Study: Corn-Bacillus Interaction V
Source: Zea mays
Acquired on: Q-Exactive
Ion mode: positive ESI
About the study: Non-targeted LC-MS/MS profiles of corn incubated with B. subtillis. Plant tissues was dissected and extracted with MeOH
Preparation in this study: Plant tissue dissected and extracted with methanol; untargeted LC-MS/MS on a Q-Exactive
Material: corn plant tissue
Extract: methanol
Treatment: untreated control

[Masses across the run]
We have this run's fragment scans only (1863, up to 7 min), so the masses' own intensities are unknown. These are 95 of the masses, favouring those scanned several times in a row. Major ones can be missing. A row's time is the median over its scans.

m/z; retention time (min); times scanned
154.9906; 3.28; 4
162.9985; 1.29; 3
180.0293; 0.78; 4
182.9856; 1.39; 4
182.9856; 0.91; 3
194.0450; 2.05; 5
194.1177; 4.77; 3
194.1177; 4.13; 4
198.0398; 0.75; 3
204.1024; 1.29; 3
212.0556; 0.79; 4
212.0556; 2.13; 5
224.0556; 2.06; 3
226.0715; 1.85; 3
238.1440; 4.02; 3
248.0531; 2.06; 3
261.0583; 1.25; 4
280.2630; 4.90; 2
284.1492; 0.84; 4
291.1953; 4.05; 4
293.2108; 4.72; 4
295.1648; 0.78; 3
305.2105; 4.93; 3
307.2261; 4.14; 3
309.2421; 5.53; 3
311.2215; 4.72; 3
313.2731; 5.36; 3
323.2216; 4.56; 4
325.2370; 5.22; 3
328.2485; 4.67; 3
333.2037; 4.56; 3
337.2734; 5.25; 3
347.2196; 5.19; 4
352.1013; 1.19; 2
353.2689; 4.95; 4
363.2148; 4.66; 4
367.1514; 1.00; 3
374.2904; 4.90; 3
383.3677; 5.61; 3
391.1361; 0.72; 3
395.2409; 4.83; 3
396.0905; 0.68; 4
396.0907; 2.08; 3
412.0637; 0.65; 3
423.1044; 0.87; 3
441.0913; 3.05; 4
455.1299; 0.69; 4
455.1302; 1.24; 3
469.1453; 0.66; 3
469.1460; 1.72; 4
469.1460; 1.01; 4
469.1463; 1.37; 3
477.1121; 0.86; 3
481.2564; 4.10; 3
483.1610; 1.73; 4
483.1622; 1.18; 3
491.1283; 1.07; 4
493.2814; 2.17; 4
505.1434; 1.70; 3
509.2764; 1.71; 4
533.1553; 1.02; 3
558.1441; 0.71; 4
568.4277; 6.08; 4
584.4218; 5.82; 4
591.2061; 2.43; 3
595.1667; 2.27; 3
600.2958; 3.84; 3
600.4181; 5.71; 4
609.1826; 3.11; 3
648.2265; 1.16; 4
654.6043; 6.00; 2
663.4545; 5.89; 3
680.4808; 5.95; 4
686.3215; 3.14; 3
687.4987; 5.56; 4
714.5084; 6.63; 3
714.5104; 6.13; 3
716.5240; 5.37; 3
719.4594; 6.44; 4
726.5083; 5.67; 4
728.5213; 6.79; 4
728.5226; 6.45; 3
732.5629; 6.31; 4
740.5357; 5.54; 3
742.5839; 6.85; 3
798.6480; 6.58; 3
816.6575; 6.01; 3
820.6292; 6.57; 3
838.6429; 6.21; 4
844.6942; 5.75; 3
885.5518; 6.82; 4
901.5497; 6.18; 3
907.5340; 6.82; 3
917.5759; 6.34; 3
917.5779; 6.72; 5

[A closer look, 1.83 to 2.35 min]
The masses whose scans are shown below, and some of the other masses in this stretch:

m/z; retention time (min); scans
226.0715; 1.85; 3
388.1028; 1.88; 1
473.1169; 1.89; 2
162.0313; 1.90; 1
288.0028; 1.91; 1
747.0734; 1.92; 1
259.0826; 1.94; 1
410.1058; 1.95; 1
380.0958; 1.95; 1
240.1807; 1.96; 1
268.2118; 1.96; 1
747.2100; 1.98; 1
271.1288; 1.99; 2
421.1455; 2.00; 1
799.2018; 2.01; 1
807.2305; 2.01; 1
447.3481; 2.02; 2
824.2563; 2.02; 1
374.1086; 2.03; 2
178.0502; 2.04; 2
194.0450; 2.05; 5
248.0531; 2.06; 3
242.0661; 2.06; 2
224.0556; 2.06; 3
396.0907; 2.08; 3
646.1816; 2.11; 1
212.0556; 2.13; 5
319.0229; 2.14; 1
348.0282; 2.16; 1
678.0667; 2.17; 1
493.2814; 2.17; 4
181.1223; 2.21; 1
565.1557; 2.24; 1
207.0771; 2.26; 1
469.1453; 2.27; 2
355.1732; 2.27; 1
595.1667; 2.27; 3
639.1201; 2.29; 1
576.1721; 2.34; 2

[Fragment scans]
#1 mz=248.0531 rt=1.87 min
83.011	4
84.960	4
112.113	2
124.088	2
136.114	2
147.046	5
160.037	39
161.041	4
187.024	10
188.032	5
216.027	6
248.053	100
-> Ion formula probably C10H11NNaO5+. Estimated probability 0.65.

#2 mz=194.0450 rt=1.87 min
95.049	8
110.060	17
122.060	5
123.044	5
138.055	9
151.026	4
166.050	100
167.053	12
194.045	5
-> Assigned ions: 166.050 C8H8NO3+, 110.060 C6H8NO+. The ion is C9H8NO4+. Estimated probability 1.00.

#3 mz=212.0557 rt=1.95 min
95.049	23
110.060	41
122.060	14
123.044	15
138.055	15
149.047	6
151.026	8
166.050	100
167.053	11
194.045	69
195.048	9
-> Assigned ions: 194.045 C9H8NO4+, 166.050 C8H8NO3+, 138.055 C7H8NO2+, 123.044 C7H7O2+, 110.060 C6H8NO+, 95.049 C6H7O+. The ion is C9H10NO5+. Estimated probability 1.00. Likely class: Benzoxazines.

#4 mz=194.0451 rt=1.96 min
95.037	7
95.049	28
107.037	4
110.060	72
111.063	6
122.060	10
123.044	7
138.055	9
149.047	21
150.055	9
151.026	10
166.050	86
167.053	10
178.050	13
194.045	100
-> Peaks explained: 166.050 C8H8NO3+, 122.060 C7H8NO+, 110.060 C6H8NO+, 95.049 C6H7O+. The ion is C9H8NO4+. Estimated probability 1.00.

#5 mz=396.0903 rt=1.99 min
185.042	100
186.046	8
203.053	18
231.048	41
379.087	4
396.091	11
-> [M+Na]+ of C15H19NO10; probably DIMBOA + O-Hex, COc1ccc2c(c1)OC(OC1OC(CO)C(O)C(O)C1O)C(=O)N2O or a near isomer. Estimated probability 0.86.

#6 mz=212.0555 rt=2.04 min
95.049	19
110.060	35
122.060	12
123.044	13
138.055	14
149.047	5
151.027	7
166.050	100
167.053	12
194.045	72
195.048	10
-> Fragment formulas: 194.045 C9H8NO4+, 166.050 C8H8NO3+, 110.060 C6H8NO+, 95.049 C6H7O+. The ion is C9H10NO5+. Estimated probability 1.00. Likely class: Benzoxazines.

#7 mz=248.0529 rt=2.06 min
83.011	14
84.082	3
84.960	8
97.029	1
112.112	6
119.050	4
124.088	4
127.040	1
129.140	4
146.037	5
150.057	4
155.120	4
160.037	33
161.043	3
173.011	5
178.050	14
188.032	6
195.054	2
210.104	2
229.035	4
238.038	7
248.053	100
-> Ion C10H11NNaO5+, likely [M+Na]+ of C10H11NO5; structure open. This ion alone may not settle the call. Estimated probability 0.91.

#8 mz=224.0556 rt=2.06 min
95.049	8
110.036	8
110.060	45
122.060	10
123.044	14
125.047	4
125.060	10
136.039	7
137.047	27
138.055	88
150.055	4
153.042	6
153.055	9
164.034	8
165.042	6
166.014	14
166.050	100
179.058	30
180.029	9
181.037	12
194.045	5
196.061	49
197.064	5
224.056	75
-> The ion is C10H10NO5+. Estimated probability 0.99.

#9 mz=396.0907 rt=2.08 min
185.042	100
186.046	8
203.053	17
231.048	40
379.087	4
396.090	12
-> [M+Na]+ of C15H19NO10; probably DIMBOA + O-Hex, COc1ccc2c(c1)OC(OC1OC(CO)C(O)C(O)C1O)C(=O)N2O or a near isomer. Estimated probability 0.84.

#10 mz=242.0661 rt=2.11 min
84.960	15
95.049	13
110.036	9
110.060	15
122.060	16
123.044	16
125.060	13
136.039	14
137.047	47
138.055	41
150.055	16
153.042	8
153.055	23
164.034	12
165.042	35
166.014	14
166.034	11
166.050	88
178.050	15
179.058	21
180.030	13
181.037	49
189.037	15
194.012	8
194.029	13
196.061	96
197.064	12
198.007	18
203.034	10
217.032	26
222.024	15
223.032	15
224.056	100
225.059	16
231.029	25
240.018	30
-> Peaks explained: 224.056 C10H10NO5+, 196.061 C9H10NO4+, 166.050 C8H8NO3+, 138.055 C7H8NO2+. Ion C10H12NO6+, likely [M+H]+ of C10H11NO6; structure open. Estimated probability 0.99.

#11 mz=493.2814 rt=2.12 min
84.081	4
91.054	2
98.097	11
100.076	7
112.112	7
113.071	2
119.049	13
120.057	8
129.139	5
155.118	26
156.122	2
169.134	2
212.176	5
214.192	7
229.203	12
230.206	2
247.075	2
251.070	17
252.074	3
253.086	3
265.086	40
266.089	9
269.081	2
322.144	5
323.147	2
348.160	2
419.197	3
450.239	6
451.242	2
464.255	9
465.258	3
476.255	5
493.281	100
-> Ion C28H37N4O4+, likely [M+H]+ of C28H36N4O4; structure open. Estimated probability 0.93.
Chance of each structure for C28H36N4O4 [M+H]+:
- O=C1C2c3cc(ccc3OC2c2ccc(O)cc2)C2CC(O)=NCCCN1CCCCNCCCN2, p=0.27
- O=C1CC2NCCCNCCCCN(CCCN1)C(=O)C=Cc1ccc(O)c(c1)Oc1ccc2cc1, p=0.15
- O=C1CC2NCCCNCCCCN(CCCN1)C(=O)C1c3c(cccc32)OC1c1ccc(O)cc1, p=0.14
- other, p=0.44

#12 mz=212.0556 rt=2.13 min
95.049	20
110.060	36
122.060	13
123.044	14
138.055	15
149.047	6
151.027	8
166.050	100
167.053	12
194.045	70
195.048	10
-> Peaks explained: 194.045 C9H8NO4+, 166.050 C8H8NO3+. Likely DIMBOA, COc1ccc2c(c1)OC(O)C(=O)N2O (C9H9NO5, [M+H]+). Estimated probability 0.80. Likely class: Benzoxazines.
Chance of each structure for C9H9NO5 [M+H]+:
- DIMBOA, COc1ccc2c(c1)OC(O)C(=O)N2O, p=0.80
- other, p=0.20

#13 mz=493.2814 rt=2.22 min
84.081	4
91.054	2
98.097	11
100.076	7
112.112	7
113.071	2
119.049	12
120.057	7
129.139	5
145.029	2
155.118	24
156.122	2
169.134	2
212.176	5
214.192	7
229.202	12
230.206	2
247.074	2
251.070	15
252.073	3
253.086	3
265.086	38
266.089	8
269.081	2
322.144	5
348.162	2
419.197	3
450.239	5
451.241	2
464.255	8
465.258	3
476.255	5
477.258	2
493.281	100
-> Tentatively O=C1C2c3cc(ccc3OC2c2ccc(O)cc2)C2CC(O)=NCCCN1CCCCNCCCN2 or a related isomer (C28H36N4O4, [M+H]+). Estimated probability 0.52. Likely class: 2-arylbenzofuran flavonoids.
Chance of each structure for C28H36N4O4 [M+H]+:
- O=C1C2c3cc(ccc3OC2c2ccc(O)cc2)C2CC(O)=NCCCN1CCCCNCCCN2, p=0.35
- O=C1CC2NCCCNCCCCN(CCCN1)C(=O)C=Cc1ccc(O)c(c1)Oc1ccc2cc1, p=0.12
- O=C1CC2NCCCNCCCCN(CCCN1)C(=O)C1c3c(cccc32)OC1c1ccc(O)cc1, p=0.11
- O=C1CC2NCCCCNCCCN(CCCN1)C(=O)C1c3cc2ccc3OC1c1ccc(O)cc1, p=0.06
- other, p=0.36

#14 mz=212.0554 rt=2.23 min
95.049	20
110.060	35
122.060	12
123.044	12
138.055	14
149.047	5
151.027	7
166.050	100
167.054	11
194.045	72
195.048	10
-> Likely DIMBOA, COc1ccc2c(c1)OC(O)C(=O)N2O (C9H9NO5, [M+H]+). Estimated probability 0.80. Likely class: Benzoxazines.
Chance of each structure for C9H9NO5 [M+H]+:
- DIMBOA, COc1ccc2c(c1)OC(O)C(=O)N2O, p=0.80
- other, p=0.20

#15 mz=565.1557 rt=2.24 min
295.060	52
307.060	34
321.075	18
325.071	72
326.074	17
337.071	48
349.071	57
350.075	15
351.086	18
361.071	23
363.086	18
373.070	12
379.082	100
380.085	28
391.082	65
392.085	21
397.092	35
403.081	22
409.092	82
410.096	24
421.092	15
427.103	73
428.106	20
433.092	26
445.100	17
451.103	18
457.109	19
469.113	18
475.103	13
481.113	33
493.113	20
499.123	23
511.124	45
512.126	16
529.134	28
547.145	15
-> Fragments: 511.124 C26H23O11+, 427.103 C22H19O9+, 397.092 C21H17O8+, 337.071 C19H13O6+, 325.071 C18H13O6+, 295.060 C17H11O5+. The ion is C26H29O14+. Estimated probability 1.00. Likely class: Flavonoids.

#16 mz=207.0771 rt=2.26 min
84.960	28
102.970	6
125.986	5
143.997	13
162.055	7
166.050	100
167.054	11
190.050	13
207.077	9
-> The ion is C10H11N2O3+. Estimated probability 0.93.

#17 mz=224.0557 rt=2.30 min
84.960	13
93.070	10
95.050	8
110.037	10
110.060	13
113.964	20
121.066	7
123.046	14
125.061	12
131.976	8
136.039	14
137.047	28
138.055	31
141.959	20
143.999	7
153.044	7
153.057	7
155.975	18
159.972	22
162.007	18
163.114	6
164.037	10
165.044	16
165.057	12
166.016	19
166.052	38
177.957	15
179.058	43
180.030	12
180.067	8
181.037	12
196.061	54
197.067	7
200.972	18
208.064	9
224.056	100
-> Elutes with scan 10, and the two masses fit one molecule, C10H11NO6, as [M+H]+ there and [M+H-H2O]+ here. So this ion is probably C10H10NO5+.

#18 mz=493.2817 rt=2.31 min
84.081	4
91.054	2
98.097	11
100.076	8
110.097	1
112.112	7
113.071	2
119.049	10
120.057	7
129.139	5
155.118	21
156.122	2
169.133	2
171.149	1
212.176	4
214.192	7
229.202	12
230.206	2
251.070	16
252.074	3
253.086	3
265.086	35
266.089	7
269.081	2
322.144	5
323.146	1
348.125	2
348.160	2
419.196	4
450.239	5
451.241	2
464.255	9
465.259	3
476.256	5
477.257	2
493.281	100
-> Tentatively O=C1C2c3cc(ccc3OC2c2ccc(O)cc2)C2CC(O)=NCCCN1CCCCNCCCN2 or a related isomer (C28H36N4O4, [M+H]+). Estimated probability 0.51. Likely class: 2-arylbenzofuran flavonoids.
Chance of each structure for C28H36N4O4 [M+H]+:
- O=C1C2c3cc(ccc3OC2c2ccc(O)cc2)C2CC(O)=NCCCN1CCCCNCCCN2, p=0.35
- O=C1CC2NCCCNCCCCN(CCCN1)C(=O)C=Cc1ccc(O)c(c1)Oc1ccc2cc1, p=0.12
- O=C1CC2NCCCNCCCCN(CCCN1)C(=O)C1c3c(cccc32)OC1c1ccc(O)cc1, p=0.11
- O=C1CC2NCCCCNCCCN(CCCN1)C(=O)C1c3cc2ccc3OC1c1ccc(O)cc1, p=0.06
- other, p=0.36

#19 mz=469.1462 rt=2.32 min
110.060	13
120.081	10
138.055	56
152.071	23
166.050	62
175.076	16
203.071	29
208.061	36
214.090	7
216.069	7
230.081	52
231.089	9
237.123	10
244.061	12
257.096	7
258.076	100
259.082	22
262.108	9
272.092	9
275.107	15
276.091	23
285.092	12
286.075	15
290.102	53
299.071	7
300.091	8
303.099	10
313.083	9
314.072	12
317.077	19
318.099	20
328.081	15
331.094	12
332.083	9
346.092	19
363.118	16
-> Candidate ion formulas, none certain: C20H25N2O11+, score 0.50. Top candidate: [M+H]+ of C20H24N2O11. By mass alone: 152.071 C8H10NO2+, 138.055 C7H8NO2+, 120.081 C8H10N+, 110.060 C6H8NO+.

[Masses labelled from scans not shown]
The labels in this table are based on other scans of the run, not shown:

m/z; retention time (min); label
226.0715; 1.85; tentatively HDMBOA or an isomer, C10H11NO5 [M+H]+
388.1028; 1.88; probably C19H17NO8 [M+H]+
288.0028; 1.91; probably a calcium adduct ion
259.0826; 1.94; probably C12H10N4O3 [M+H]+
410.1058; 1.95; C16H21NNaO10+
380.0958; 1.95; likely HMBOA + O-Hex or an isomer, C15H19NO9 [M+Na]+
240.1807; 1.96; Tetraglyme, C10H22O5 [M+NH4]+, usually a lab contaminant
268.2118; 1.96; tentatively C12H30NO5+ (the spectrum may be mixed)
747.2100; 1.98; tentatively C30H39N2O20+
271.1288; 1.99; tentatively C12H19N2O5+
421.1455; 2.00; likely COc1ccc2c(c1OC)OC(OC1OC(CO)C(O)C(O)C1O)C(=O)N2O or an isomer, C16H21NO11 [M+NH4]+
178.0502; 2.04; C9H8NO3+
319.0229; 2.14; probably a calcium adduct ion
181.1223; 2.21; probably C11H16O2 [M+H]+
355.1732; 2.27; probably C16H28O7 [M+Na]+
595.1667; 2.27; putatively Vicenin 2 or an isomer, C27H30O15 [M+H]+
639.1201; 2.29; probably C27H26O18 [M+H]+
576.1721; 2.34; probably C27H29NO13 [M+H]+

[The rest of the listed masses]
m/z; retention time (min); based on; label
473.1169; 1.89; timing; probably [2M+Na]+ of the molecule that gives 226.0715 (tentatively HDMBOA or an isomer)
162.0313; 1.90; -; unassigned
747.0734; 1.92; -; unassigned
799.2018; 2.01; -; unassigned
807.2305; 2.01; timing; probably [2M+H]+ of the molecule that gives 421.1455 (C16H21NO11)
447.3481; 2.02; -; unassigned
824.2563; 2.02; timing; probably [2M+NH4]+ of the molecule that gives 421.1455 (C16H21NO11)
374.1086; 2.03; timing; probably [M+H]+ of the molecule that gives 396.0907 (likely DIMBOA + O-Hex or an isomer)
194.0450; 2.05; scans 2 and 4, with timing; probably [M+H-H2O]+ of the molecule that gives 212.0556 (likely DIMBOA)
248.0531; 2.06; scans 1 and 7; probably C10H11NO5 [M+Na]+
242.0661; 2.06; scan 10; probably C10H11NO6 [M+H]+
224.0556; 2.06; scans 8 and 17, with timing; probably [M+H-H2O]+ of the molecule that gives 242.0661 (C10H11NO6)
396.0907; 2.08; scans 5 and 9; likely DIMBOA + O-Hex or an isomer, C15H19NO10 [M+Na]+
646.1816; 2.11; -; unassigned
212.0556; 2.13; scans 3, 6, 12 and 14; likely DIMBOA, C9H9NO5 [M+H]+
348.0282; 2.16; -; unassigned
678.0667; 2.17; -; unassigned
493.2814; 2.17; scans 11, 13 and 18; tentatively O=C1C2c3cc(ccc3OC2c2ccc(O)cc2)C2CC(O)=NCCCN1CCCCNCCCN2 or an isomer, C28H36N4O4 [M+H]+
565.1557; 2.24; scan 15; C26H29O14+
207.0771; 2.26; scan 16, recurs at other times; C10H11N2O3+ (perhaps background, or a peak's tail)
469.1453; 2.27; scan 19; unassigned

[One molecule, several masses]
- At 1.85 min, 2 masses probably come from one molecule, tentatively HDMBOA or an isomer (C10H11NO5): 226.0715 [M+H]+ and 473.1169 [2M+Na]+.
- At 2.00 min, 3 masses probably come from one molecule, likely COc1ccc2c(c1OC)OC(OC1OC(CO)C(O)C(O)C1O)C(=O)N2O or an isomer (C16H21NO11): 421.1455 [M+NH4]+, 807.2305 [2M+H]+ and 824.2563 [2M+NH4]+.
- At 2.06 min, 2 masses probably come from one molecule, C10H11NO6: 242.0661 [M+H]+ and 224.0556 [M+H-H2O]+.
- At 2.08 min, 2 masses probably come from one molecule, likely DIMBOA + O-Hex or an isomer (C15H19NO10): 396.0907 [M+Na]+ and 374.1086 [M+H]+.
- At 2.13 min, 2 masses probably come from one molecule, likely DIMBOA (C9H9NO5): 212.0556 [M+H]+ and 194.0450 [M+H-H2O]+.